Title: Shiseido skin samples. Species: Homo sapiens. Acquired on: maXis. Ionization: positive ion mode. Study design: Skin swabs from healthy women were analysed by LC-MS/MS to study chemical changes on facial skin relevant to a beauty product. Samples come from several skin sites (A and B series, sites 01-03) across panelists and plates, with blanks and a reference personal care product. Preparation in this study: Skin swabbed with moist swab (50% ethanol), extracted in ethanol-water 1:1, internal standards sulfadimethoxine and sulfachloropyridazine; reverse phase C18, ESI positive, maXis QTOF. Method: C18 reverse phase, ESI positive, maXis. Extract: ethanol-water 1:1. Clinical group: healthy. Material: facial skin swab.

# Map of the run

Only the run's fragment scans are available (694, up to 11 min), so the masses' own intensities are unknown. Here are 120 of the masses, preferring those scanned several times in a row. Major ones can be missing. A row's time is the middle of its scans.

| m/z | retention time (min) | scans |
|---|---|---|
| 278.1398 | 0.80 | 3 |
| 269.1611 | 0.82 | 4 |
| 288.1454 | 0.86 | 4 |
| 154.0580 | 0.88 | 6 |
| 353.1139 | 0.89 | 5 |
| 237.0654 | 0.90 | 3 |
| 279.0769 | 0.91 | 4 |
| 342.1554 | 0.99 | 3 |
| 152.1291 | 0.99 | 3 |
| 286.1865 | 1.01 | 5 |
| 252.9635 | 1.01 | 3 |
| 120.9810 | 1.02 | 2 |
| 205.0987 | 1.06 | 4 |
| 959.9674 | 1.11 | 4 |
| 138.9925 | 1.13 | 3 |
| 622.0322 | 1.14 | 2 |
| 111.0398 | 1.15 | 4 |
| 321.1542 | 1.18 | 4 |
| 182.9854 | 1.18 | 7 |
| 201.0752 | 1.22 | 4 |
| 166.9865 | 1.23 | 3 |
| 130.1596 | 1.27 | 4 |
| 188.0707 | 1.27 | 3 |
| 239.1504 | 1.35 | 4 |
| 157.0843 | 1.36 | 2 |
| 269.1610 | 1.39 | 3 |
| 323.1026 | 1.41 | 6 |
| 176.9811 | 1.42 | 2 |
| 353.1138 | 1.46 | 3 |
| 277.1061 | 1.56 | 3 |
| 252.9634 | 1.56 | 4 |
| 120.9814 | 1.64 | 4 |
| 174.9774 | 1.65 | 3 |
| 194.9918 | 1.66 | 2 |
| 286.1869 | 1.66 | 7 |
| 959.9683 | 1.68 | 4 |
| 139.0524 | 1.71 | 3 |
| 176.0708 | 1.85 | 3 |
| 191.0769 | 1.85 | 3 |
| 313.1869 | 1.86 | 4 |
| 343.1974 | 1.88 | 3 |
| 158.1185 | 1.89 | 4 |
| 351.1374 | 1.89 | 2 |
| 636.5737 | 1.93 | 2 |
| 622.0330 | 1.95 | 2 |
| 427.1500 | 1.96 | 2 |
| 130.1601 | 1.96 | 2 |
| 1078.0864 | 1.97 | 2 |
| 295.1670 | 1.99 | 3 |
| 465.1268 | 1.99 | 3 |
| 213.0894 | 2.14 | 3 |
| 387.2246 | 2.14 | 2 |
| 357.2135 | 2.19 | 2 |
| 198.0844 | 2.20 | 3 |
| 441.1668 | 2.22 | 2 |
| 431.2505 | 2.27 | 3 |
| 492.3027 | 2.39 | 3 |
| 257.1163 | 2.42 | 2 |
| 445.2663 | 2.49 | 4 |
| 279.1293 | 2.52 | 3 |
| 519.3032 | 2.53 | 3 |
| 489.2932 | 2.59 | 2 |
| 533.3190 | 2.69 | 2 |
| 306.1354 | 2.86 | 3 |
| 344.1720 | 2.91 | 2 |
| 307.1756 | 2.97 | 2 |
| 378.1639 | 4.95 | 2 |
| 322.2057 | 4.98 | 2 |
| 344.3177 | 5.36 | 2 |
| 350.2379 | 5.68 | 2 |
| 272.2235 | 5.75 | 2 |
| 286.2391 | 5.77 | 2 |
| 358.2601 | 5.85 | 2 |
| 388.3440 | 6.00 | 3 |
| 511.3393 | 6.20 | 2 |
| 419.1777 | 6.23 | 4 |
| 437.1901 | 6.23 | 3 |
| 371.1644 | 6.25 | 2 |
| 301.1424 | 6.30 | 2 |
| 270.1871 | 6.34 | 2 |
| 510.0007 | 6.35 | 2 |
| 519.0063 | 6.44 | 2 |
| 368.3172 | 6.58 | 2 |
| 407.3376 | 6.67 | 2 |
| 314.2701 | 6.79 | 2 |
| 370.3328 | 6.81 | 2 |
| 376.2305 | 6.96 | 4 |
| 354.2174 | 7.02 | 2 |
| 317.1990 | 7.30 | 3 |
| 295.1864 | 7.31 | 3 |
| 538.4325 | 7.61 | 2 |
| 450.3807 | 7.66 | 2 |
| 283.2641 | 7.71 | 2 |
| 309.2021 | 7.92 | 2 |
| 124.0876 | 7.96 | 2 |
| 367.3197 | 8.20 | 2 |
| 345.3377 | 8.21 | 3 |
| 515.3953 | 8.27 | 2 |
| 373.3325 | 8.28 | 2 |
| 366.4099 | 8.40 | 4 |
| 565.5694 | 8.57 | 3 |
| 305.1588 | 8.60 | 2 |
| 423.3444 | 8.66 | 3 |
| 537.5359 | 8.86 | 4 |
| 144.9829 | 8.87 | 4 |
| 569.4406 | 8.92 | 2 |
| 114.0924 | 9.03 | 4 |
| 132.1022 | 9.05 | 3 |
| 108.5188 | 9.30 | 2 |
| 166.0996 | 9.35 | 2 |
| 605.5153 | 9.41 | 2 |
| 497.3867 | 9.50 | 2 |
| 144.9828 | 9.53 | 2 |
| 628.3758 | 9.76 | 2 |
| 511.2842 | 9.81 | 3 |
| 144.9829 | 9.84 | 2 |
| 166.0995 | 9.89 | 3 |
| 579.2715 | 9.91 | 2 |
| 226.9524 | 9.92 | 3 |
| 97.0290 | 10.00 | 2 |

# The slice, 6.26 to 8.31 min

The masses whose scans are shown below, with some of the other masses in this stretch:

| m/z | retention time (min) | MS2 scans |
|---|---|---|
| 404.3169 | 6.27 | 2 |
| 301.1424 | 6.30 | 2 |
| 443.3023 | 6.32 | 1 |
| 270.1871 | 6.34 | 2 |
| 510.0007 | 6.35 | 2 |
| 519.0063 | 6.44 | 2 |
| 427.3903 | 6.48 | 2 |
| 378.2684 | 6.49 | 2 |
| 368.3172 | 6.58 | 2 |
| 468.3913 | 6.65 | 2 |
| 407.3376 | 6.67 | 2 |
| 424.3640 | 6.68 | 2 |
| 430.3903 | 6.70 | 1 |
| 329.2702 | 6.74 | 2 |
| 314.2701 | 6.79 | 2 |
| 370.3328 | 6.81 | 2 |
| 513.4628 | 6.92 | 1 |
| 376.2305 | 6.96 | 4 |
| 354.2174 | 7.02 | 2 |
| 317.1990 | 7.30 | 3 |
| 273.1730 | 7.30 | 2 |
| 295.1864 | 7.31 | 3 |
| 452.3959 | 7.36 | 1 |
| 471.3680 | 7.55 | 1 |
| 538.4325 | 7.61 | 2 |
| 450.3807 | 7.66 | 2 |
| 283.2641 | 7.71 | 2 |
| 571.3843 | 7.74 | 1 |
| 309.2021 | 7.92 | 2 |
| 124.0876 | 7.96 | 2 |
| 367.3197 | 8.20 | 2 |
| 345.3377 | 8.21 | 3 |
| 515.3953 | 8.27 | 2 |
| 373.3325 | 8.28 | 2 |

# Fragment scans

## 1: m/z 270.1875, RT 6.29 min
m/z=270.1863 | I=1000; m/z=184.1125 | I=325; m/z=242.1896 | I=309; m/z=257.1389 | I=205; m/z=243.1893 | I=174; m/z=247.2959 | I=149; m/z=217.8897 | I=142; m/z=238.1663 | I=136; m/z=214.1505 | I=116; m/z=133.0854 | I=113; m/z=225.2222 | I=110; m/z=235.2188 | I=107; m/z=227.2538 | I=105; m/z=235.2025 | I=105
Tentative composition C18H24NO+. A better scan would help confirm this.

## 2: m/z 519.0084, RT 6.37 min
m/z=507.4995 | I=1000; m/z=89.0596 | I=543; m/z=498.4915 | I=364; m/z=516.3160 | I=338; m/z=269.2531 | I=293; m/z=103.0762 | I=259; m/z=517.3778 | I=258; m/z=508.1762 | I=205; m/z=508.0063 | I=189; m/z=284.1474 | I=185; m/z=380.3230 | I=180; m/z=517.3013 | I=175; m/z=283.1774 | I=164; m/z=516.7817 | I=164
Fragments with one fitting formula: 89.0596 C4H9O2+. No formula scored well. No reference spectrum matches.

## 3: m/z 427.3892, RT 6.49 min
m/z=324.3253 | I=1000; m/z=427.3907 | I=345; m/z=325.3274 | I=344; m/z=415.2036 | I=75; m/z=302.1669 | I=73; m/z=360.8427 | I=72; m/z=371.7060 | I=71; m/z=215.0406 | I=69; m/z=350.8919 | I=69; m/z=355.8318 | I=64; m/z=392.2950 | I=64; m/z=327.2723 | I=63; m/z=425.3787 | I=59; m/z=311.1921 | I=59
Tentatively carboxymethyl-dimethyl-[3-(octadecanoylamino)propyl]azanium, CCCCCCCCCCCCCCCCCC(=O)NCCC[N+](C)(C)CC(=O)[O-] or a related isomer (C25H50N2O3, [M+H]+). A better scan would help confirm this.

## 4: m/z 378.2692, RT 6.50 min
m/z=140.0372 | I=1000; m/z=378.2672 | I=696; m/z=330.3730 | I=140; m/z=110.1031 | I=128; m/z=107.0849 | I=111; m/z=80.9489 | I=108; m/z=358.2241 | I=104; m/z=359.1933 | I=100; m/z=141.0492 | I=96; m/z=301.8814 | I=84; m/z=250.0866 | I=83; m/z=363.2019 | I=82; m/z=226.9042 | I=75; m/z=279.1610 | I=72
Fragments: 279.1610 C13H27O4S+, 140.0372 C3H10NO3S+, 107.0849 C8H11+. Tentatively 2-[hexadecanoyl(methyl)amino]ethanesulfonic acid, CCCCCCCCCCCCCCCC(=O)N(C)CCS(=O)(=O)O or a related isomer (C19H39NO4S, [M+H]+).

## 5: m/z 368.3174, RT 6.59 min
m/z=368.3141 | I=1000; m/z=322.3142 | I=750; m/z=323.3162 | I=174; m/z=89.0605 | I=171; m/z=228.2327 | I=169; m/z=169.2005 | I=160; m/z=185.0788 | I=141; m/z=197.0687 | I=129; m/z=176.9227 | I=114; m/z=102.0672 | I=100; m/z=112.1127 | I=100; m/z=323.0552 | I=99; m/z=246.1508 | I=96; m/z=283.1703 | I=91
Mass differences fit CH2O2 to 322.3142. Tentative composition C22H42NO3+.

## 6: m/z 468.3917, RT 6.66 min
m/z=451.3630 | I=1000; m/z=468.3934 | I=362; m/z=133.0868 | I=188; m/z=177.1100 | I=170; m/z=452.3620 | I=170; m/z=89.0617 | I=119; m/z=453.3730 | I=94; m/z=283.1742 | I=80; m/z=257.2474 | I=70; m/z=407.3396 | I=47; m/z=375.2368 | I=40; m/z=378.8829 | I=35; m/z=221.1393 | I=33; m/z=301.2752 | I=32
Mass differences fit NH3 to 451.3630. Tentatively Hexaethylene glycol monododecyl ether, CCCCCCCCCCCCOCCOCCOCCOCCOCCOCCO or a related isomer (C24H50O7, [M+NH4]+).

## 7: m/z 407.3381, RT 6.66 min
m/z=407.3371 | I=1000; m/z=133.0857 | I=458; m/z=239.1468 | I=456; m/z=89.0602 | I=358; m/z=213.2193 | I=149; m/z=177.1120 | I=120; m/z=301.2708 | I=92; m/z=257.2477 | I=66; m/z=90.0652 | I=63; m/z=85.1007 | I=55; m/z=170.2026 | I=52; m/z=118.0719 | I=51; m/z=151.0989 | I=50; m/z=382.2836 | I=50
Assigned ions: 239.1468 C10H23O6+, 85.1007 C6H13+. Formula C22H46O6, ion [M+H]+. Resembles Laureth-5 (CCCCCCCCCCCCOCCOCCOCCOCCOCCO) but not peak for peak; possibly an isomer. Branching and double-bond position are not determined by this spectrum.

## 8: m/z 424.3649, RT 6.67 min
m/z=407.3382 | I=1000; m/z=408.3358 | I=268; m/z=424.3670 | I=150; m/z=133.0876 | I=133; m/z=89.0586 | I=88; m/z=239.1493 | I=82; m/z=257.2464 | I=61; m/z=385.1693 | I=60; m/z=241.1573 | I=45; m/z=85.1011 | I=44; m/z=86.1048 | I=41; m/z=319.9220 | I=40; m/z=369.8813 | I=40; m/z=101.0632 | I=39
Comes out with scan 7, and together they fit one molecule, C22H46O6, as [M+H]+ there and [M+NH4]+ here. So this ion is probably C22H50NO6+.

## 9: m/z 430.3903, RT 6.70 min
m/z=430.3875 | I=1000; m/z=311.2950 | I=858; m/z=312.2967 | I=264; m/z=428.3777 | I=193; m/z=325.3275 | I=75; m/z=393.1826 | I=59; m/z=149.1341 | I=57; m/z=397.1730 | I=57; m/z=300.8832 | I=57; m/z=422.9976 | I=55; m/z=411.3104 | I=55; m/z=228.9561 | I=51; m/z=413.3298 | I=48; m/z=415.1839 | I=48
Tentative composition C25H52NO4+.

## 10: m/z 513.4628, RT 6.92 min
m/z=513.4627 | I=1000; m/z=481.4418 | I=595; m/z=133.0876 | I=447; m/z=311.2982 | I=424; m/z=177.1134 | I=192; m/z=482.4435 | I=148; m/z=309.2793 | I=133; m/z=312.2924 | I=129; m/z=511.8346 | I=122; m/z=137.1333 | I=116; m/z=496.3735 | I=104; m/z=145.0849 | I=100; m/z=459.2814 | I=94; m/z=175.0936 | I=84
Fragments with one fitting formula: 137.1333 C10H17+. No formula scored well. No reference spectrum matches.

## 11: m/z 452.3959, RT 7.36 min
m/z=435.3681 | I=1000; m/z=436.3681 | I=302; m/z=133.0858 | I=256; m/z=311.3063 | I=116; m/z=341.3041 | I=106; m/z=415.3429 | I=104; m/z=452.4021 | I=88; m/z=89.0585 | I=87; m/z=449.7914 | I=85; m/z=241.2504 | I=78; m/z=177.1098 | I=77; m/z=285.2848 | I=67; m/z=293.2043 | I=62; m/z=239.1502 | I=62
Ion formula C24H54NO6+; adduct and structure open. Class: Organooxygen compounds.

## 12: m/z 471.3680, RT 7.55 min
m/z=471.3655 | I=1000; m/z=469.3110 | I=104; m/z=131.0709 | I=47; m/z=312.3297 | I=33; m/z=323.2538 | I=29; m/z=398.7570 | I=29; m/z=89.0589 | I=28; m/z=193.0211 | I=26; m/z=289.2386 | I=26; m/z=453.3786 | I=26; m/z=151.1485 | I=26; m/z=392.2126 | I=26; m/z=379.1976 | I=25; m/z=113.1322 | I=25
Fragments with one fitting formula: 113.1322 C8H17+, 89.0589 C4H9O2+. No formula scored well. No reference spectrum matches.

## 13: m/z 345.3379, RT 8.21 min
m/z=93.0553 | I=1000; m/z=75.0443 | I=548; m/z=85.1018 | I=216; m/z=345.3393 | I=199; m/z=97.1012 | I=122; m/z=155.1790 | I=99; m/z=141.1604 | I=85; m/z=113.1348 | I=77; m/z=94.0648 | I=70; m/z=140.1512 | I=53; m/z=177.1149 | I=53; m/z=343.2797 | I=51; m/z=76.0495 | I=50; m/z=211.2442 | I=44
Assigned product ions: 211.2442 C15H31+, 155.1790 C11H23+, 97.1012 C7H13+, 93.0553 C3H9O3+, 85.1018 C6H13+, 75.0443 C3H7O2+. Lipid MG O-18:0 (C21H44O3, [M+H]+); chains and positions are not fixed.

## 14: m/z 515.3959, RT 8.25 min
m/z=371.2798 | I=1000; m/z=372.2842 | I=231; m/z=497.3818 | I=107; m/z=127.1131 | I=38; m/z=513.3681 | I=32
C29H55O7+; most likely C29H54O7 as [M+H]+. No structure assigned. Class: Fatty Acyls.
Possible structures for C29H54O7 [M+H]+ (probability): 0.45 CCCCC(CC)C(=O)OCC(CO)(COC(=O)C(CC)CCCC)COC(=O)C(CC)CCCC | 0.10 CCCCCCCC(=O)OCC(CO)(COC(=O)CCCCCCC)COC(=O)CCCCCCC | 0.05 CCCC(CCC)C(=O)OCC(CO)(COC(=O)C(CCC)CCC)COC(=O)C(CCC)CCC (in silico) | 0.40 other

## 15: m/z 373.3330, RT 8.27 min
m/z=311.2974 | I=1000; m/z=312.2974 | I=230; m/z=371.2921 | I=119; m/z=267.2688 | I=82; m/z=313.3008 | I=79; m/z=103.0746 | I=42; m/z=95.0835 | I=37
C22H45O4+; most likely C22H44O4 as [M+H]+. No structure assigned. A better scan would help confirm this.
Possible structures for C22H44O4 [M+H]+ (probability): 0.31 2-(2-hydroxyethoxy)ethyl octadecanoate, CCCCCCCCCCCCCCCCCC(=O)OCCOCCO | 0.06 2-(2-hydroxyethoxy)ethyl 16-methylheptadecanoate, CC(C)CCCCCCCCCCCCCCC(=O)OCCOCCO | 0.03 2-(2-hydroxyethoxy)ethyl 2-octyldecanoate, CCCCCCCCC(CCCCCCCC)C(=O)OCCOCCO | 0.60 other

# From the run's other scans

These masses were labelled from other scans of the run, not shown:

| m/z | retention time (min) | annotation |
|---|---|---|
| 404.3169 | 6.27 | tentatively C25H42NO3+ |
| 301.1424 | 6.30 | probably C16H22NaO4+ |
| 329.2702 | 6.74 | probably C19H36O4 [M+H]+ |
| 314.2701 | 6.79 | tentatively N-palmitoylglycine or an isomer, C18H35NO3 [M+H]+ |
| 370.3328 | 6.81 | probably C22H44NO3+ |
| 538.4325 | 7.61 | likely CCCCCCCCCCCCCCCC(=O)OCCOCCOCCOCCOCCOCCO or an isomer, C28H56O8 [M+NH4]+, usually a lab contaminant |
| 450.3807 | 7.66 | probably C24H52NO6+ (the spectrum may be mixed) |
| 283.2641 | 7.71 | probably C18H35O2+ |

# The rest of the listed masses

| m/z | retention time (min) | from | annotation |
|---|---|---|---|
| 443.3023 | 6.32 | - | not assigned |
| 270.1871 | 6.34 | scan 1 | tentatively C18H24NO+ |
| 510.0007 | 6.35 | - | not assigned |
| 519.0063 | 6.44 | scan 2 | not assigned |
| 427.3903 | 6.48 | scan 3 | tentatively carboxymethyl-dimethyl-[3-(octadecanoylamino)propyl]azanium or an isomer, C25H50N2O3 [M+H]+, usually a lab contaminant |
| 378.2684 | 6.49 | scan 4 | tentatively 2-[hexadecanoyl(methyl)amino]ethanesulfonic acid or an isomer, C19H39NO4S [M+H]+ |
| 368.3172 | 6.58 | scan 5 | tentatively C22H42NO3+ |
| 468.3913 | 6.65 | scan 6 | tentatively Hexaethylene glycol monododecyl ether or an isomer, C24H50O7 [M+NH4]+, usually a lab contaminant |
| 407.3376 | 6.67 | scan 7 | tentatively Laureth-5 or an isomer, C22H46O6 [M+H]+, usually a lab contaminant |
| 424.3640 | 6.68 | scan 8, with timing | probably [M+NH4]+ of the molecule that gives 407.3376 (tentatively Laureth-5 or an isomer), usually a lab contaminant |
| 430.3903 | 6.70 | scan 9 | tentatively C25H52NO4+ |
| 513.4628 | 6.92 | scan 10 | not assigned |
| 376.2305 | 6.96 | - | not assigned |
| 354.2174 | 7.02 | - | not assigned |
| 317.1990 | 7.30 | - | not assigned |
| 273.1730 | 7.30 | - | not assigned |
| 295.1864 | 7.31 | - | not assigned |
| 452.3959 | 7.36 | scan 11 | C24H54NO6+ |
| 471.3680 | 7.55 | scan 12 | not assigned |
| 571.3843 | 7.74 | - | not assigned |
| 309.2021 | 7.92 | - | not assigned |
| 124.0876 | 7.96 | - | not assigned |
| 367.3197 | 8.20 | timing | probably [M+Na]+ of the molecule that gives 345.3377 (MG O-18:0) |
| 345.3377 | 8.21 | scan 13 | MG O-18:0, C21H44O3 [M+H]+ |
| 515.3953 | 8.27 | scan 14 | probably C29H54O7 [M+H]+ |
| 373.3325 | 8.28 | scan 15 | probably C22H44O4 [M+H]+ |

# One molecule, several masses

- At 6.67 min, 2 masses probably come from one molecule, tentatively Laureth-5 or an isomer (C22H46O6), usually a lab contaminant: 407.3376 [M+H]+ and 424.3640 [M+NH4]+.
- At 8.21 min, 2 masses probably come from one molecule, MG O-18:0 (C21H44O3): 345.3377 [M+H]+ and 367.3197 [M+Na]+.